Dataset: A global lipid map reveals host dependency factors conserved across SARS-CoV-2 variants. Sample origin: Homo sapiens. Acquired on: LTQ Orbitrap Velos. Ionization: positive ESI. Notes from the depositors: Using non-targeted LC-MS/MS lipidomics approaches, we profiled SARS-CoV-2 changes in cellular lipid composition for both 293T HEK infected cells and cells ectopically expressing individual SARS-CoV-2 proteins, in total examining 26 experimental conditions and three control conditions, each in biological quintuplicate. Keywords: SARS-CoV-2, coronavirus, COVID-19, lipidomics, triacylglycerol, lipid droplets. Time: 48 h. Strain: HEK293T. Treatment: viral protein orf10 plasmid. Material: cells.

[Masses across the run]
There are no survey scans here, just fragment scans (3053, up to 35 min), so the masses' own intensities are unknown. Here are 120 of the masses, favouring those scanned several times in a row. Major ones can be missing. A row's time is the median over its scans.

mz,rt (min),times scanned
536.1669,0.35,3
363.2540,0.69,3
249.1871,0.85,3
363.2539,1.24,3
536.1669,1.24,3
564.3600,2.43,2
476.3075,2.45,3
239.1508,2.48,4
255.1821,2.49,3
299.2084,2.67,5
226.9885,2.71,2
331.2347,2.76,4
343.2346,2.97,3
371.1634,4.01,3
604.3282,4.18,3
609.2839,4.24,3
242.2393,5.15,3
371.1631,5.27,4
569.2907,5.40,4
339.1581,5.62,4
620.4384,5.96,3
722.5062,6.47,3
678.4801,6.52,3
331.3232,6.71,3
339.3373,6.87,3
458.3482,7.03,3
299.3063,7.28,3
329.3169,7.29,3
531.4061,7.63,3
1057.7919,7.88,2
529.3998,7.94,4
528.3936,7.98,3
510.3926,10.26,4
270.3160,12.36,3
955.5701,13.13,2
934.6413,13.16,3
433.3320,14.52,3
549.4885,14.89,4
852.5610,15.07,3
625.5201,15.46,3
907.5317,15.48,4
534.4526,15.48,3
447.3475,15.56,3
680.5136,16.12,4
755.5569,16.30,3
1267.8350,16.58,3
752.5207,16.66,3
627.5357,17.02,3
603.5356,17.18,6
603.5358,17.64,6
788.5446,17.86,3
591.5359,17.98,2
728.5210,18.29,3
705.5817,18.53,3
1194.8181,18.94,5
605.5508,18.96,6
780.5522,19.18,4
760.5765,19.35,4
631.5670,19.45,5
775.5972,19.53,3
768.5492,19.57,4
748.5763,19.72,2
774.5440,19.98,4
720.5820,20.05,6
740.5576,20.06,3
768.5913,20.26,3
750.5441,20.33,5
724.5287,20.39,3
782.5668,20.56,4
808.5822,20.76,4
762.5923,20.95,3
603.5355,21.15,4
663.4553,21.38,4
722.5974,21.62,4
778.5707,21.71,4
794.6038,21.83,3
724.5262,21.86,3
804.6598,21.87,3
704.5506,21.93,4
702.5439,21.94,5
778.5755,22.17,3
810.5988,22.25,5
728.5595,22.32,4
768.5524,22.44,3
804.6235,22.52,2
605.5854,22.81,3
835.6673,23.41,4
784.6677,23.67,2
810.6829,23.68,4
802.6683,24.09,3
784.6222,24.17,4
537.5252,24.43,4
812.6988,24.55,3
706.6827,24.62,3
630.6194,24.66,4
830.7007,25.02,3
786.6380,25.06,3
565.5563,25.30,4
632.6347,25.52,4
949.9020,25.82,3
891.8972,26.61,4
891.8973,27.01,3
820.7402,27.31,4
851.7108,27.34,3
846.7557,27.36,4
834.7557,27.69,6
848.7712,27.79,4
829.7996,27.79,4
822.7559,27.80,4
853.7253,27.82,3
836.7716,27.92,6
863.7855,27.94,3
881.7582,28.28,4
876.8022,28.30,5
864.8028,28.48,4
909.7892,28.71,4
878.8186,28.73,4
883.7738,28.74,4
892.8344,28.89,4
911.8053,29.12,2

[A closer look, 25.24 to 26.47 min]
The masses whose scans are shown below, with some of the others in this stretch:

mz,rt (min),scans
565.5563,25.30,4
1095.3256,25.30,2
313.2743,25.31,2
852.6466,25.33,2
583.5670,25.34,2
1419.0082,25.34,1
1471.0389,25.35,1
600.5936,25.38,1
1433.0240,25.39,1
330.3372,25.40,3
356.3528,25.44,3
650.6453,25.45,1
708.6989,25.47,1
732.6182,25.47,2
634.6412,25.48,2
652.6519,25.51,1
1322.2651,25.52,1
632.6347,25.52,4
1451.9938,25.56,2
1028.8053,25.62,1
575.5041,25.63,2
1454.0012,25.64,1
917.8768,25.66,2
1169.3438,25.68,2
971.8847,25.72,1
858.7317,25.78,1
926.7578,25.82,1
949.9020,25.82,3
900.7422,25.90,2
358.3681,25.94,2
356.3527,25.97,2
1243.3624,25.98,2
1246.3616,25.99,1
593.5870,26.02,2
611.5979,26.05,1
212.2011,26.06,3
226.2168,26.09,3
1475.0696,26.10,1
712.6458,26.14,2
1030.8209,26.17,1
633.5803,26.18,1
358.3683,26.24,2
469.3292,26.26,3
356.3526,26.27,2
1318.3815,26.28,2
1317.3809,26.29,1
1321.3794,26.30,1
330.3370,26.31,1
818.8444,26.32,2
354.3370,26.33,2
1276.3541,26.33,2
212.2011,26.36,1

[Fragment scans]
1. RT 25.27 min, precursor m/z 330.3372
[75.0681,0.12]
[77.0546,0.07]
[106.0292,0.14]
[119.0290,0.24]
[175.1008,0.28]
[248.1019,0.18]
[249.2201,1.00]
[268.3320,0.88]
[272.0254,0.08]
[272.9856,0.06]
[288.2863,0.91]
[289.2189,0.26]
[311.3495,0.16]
Tentative composition C20H44NO2+. Much of the strong signal is not assigned to this ion.

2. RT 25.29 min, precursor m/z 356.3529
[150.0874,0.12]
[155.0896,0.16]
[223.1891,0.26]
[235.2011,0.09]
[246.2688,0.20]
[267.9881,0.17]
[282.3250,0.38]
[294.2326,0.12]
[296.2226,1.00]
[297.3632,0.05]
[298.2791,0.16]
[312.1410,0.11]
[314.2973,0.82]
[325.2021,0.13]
Tentative composition C22H46NO2+. Much of the strong signal is not assigned to this ion.

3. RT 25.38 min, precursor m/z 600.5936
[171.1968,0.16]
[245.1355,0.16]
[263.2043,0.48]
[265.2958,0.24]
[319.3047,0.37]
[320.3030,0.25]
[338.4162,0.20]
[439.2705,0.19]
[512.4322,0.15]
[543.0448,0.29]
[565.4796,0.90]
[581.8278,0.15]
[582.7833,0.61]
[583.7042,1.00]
Tentative composition C37H78NO4+. A better scan would help confirm this. Much of the strong signal is not assigned to this ion.

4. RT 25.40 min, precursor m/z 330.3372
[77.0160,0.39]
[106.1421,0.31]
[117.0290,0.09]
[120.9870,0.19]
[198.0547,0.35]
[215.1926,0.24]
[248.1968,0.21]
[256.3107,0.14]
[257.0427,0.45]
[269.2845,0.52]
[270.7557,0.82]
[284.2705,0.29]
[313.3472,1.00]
Composition C20H44NO2+; not identified further. Much of the strong signal is not assigned to this ion.

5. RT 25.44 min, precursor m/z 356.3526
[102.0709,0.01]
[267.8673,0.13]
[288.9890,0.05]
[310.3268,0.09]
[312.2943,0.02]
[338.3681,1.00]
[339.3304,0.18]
Composition C22H46NO2+; not identified further. Much of the strong signal is not assigned to this ion.

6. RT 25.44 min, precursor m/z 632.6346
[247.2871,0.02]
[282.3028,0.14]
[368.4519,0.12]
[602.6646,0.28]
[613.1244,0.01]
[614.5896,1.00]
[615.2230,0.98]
Composition C42H82NO2+; not identified further. A better scan would help confirm this. Much of the strong signal is not assigned to this ion.

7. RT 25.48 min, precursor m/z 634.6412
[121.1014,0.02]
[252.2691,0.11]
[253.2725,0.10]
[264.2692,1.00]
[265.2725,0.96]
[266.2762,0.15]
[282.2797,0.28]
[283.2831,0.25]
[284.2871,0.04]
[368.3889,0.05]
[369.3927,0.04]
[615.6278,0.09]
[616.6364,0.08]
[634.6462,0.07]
Reads as inorganic or metal-containing ion. A better scan would help confirm this.

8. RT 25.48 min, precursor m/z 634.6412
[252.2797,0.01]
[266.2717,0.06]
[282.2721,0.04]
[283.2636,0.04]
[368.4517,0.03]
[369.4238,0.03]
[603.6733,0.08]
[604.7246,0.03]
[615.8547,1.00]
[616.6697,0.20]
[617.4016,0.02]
Tentative composition C42H82NO2+. The selected precursor is its M+2 isotope peak.

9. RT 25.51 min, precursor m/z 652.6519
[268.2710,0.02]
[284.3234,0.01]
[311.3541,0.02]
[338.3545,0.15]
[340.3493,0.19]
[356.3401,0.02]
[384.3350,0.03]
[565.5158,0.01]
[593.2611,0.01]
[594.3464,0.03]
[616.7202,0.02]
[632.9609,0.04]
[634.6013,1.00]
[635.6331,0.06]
Tentative composition C42H84NO3+. The selected precursor is its M+2 isotope peak.

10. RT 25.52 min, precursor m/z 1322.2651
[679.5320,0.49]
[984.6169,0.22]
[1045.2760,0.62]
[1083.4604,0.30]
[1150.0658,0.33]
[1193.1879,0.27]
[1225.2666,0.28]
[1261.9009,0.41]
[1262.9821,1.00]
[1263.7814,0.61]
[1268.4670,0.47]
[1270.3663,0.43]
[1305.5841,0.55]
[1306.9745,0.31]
Tentative composition C84H166N2NaO6+. This ion alone may not settle the call. Much of the strong signal is not assigned to this ion.

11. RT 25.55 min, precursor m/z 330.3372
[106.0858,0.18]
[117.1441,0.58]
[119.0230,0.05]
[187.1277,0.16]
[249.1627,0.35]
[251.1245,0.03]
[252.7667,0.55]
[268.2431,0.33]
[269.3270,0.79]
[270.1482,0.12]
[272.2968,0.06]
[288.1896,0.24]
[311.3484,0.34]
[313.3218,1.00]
Composition C20H44NO2+; not identified further. Much of the strong signal is not assigned to this ion.

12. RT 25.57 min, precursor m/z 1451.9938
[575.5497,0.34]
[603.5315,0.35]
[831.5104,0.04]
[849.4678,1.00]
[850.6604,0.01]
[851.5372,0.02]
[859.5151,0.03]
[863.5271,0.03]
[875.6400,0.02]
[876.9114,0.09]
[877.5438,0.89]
Tentative composition C79H146NaO17P2+. A better scan would help confirm this. Much of the strong signal is not assigned to this ion.

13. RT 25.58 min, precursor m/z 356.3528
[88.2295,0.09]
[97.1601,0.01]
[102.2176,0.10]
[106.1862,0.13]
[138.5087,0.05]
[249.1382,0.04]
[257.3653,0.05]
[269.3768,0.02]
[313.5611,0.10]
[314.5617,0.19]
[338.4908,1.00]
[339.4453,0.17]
Composition C22H46NO2+; not identified further. A better scan would help confirm this. Much of the strong signal is not assigned to this ion.

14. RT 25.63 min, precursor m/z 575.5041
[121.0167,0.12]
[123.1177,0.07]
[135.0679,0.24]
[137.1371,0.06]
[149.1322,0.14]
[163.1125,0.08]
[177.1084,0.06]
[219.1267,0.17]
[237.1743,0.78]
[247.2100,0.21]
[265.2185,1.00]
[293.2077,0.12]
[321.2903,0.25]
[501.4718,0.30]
Tentative composition C37H67O4+. A better scan would help confirm this. Much of the strong signal is not assigned to this ion.

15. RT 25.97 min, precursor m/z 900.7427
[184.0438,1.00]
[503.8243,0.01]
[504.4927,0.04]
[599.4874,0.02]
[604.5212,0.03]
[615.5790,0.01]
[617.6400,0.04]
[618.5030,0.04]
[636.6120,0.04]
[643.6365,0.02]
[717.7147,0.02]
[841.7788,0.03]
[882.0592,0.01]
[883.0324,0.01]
Tentative composition C52H103NO8P+.

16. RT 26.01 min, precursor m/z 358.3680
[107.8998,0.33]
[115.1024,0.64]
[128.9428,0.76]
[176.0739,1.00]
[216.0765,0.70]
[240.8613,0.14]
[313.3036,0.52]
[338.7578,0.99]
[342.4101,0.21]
Tentative composition C22H48NO2+.

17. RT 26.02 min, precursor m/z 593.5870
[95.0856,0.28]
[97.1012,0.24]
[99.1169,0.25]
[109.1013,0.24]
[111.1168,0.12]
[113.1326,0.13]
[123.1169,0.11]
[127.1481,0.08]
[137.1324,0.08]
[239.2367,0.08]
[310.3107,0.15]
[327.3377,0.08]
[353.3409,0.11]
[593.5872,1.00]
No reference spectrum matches. Candidate ion formulas, none certain: C39H77O3+ 0.86. The first would be C39H76O3 as [M+H]+. Assuming C39H77O3+: assigned product ions: 99.1169 C7H15+, 97.1012 C7H13+, 95.0856 C7H11+.

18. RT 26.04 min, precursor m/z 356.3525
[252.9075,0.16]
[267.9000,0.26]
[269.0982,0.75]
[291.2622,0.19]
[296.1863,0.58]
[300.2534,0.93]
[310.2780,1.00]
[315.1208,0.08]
Tentative composition C22H46NO2+. Much of the strong signal is not assigned to this ion.

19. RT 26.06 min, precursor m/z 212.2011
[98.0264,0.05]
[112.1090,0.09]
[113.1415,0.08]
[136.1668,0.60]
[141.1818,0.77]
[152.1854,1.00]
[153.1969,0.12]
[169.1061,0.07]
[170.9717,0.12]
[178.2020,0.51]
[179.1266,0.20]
Tentative composition C13H26NO+. Much of the strong signal is not assigned to this ion.

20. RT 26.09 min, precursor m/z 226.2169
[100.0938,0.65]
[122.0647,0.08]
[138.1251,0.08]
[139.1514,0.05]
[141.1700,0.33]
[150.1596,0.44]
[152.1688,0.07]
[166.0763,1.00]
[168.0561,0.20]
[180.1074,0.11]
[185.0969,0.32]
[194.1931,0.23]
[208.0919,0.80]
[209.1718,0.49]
Tentative composition C14H28NO+. A better scan would help confirm this. Much of the strong signal is not assigned to this ion.

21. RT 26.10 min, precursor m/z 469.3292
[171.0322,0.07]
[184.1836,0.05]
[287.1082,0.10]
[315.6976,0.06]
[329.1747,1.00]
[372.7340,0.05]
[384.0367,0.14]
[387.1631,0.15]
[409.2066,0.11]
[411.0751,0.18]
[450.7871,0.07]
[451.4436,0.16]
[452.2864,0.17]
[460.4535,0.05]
Tentative composition C28H46NaO4+.

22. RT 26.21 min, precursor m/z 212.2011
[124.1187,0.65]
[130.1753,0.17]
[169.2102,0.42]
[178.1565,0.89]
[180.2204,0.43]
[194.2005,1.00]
Tentative composition C13H26NO+. Much of the strong signal is not assigned to this ion.

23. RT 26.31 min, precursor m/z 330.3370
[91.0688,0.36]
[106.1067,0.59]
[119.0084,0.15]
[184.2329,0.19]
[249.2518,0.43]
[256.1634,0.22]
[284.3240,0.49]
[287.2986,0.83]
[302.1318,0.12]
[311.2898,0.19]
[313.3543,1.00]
C20H44NO2+; most likely C20H40O2 as [M+NH4]+. No structure assigned. Much of the strong signal is not assigned to this ion.

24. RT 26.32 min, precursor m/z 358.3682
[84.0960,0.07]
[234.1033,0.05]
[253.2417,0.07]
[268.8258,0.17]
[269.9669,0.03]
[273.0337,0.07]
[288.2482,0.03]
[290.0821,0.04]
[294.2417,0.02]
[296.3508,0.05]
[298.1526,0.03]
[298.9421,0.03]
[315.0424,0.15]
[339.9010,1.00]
Tentative composition C22H48NO2+.

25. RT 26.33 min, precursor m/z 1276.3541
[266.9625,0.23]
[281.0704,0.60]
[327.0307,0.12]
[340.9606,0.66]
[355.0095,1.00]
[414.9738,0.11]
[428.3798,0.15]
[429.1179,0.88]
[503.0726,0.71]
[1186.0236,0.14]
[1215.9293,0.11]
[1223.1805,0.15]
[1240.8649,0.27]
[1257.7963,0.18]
Reads as siloxane background ion. A better scan would help confirm this.

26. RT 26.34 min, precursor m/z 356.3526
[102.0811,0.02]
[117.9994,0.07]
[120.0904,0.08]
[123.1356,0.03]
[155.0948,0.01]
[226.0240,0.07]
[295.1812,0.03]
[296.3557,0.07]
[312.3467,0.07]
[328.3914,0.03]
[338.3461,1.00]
Tentative composition C22H46NO2+.

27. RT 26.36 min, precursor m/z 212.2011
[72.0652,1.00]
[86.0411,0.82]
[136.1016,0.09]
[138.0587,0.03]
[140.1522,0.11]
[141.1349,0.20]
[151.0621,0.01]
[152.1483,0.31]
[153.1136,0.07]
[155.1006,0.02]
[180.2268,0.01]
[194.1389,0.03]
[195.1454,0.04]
Tentative composition C13H26NO+. Much of the strong signal is not assigned to this ion.

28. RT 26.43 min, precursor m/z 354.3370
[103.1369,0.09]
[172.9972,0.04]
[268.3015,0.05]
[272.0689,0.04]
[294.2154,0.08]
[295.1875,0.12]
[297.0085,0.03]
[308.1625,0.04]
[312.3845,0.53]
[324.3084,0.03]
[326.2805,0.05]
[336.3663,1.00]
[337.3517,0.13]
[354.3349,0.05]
Tentative composition C22H44NO2+. A better scan would help confirm this. Much of the strong signal is not assigned to this ion.

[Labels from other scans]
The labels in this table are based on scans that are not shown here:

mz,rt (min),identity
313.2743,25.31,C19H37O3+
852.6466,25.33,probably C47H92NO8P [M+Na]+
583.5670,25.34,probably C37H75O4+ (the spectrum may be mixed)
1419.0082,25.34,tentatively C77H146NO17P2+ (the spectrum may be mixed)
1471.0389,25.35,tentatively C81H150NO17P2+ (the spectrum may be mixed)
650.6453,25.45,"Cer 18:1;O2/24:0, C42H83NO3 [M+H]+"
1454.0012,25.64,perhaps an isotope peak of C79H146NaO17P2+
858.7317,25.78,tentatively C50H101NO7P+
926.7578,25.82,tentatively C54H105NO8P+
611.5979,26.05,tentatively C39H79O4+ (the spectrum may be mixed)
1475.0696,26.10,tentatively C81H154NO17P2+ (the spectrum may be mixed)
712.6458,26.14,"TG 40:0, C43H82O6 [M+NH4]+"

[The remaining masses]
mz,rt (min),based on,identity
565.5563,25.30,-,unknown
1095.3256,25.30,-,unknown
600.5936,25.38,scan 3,tentatively C37H78NO4+ (the spectrum may be mixed)
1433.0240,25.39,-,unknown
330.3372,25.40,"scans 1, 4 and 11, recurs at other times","tentatively C20H44NO2+ (the spectrum may be mixed) (perhaps background, or a peak's tail)"
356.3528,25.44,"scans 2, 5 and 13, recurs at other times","tentatively C22H46NO2+ (the spectrum may be mixed) (perhaps background, or a peak's tail)"
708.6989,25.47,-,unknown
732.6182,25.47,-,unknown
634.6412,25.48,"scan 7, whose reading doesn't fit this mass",unknown
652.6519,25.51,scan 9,perhaps an isotope peak of C42H84NO3+
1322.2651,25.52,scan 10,tentatively C84H166N2NaO6+ (the spectrum may be mixed)
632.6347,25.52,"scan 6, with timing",probably [M+H-H2O]+ of the molecule that gives 650.6453 (Cer 18:1;O2/24:0)
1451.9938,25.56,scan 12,tentatively C79H146NaO17P2+ (the spectrum may be mixed)
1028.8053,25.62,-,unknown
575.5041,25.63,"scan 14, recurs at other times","tentatively C37H67O4+ (the spectrum may be mixed) (perhaps background, or a peak's tail)"
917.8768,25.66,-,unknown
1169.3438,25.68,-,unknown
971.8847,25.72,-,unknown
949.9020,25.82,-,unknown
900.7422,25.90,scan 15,tentatively C52H103NO8P+
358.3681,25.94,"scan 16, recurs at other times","tentatively C22H48NO2+ (perhaps background, or a peak's tail)"
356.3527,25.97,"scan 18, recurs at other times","tentatively C22H46NO2+ (the spectrum may be mixed) (perhaps background, or a peak's tail)"
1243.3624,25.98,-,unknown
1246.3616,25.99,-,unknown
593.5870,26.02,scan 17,unknown
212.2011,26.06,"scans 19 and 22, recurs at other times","tentatively C13H26NO+ (the spectrum may be mixed) (perhaps background, or a peak's tail)"
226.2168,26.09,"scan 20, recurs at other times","tentatively C14H28NO+ (the spectrum may be mixed) (perhaps background, or a peak's tail)"
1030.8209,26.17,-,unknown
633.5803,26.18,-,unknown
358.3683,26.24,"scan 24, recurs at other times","tentatively C22H48NO2+ (perhaps background, or a peak's tail)"
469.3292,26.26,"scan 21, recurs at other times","tentatively C28H46NaO4+ (perhaps background, or a peak's tail)"
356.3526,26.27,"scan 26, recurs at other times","tentatively C22H46NO2+ (perhaps background, or a peak's tail)"
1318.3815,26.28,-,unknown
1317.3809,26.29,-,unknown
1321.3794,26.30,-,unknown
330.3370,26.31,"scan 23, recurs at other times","probably C20H40O2 [M+NH4]+ (the spectrum may be mixed) (perhaps background, or a peak's tail)"
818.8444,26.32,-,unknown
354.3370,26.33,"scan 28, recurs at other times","tentatively C22H44NO2+ (the spectrum may be mixed) (perhaps background, or a peak's tail)"
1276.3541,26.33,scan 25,probably a siloxane background ion
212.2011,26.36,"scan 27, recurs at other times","tentatively C13H26NO+ (the spectrum may be mixed) (perhaps background, or a peak's tail)"

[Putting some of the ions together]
- At 25.45 min, 2 masses probably come from one molecule, Cer 18:1;O2/24:0 (C42H83NO3): 650.6453 [M+H]+ and 632.6347 [M+H-H2O]+.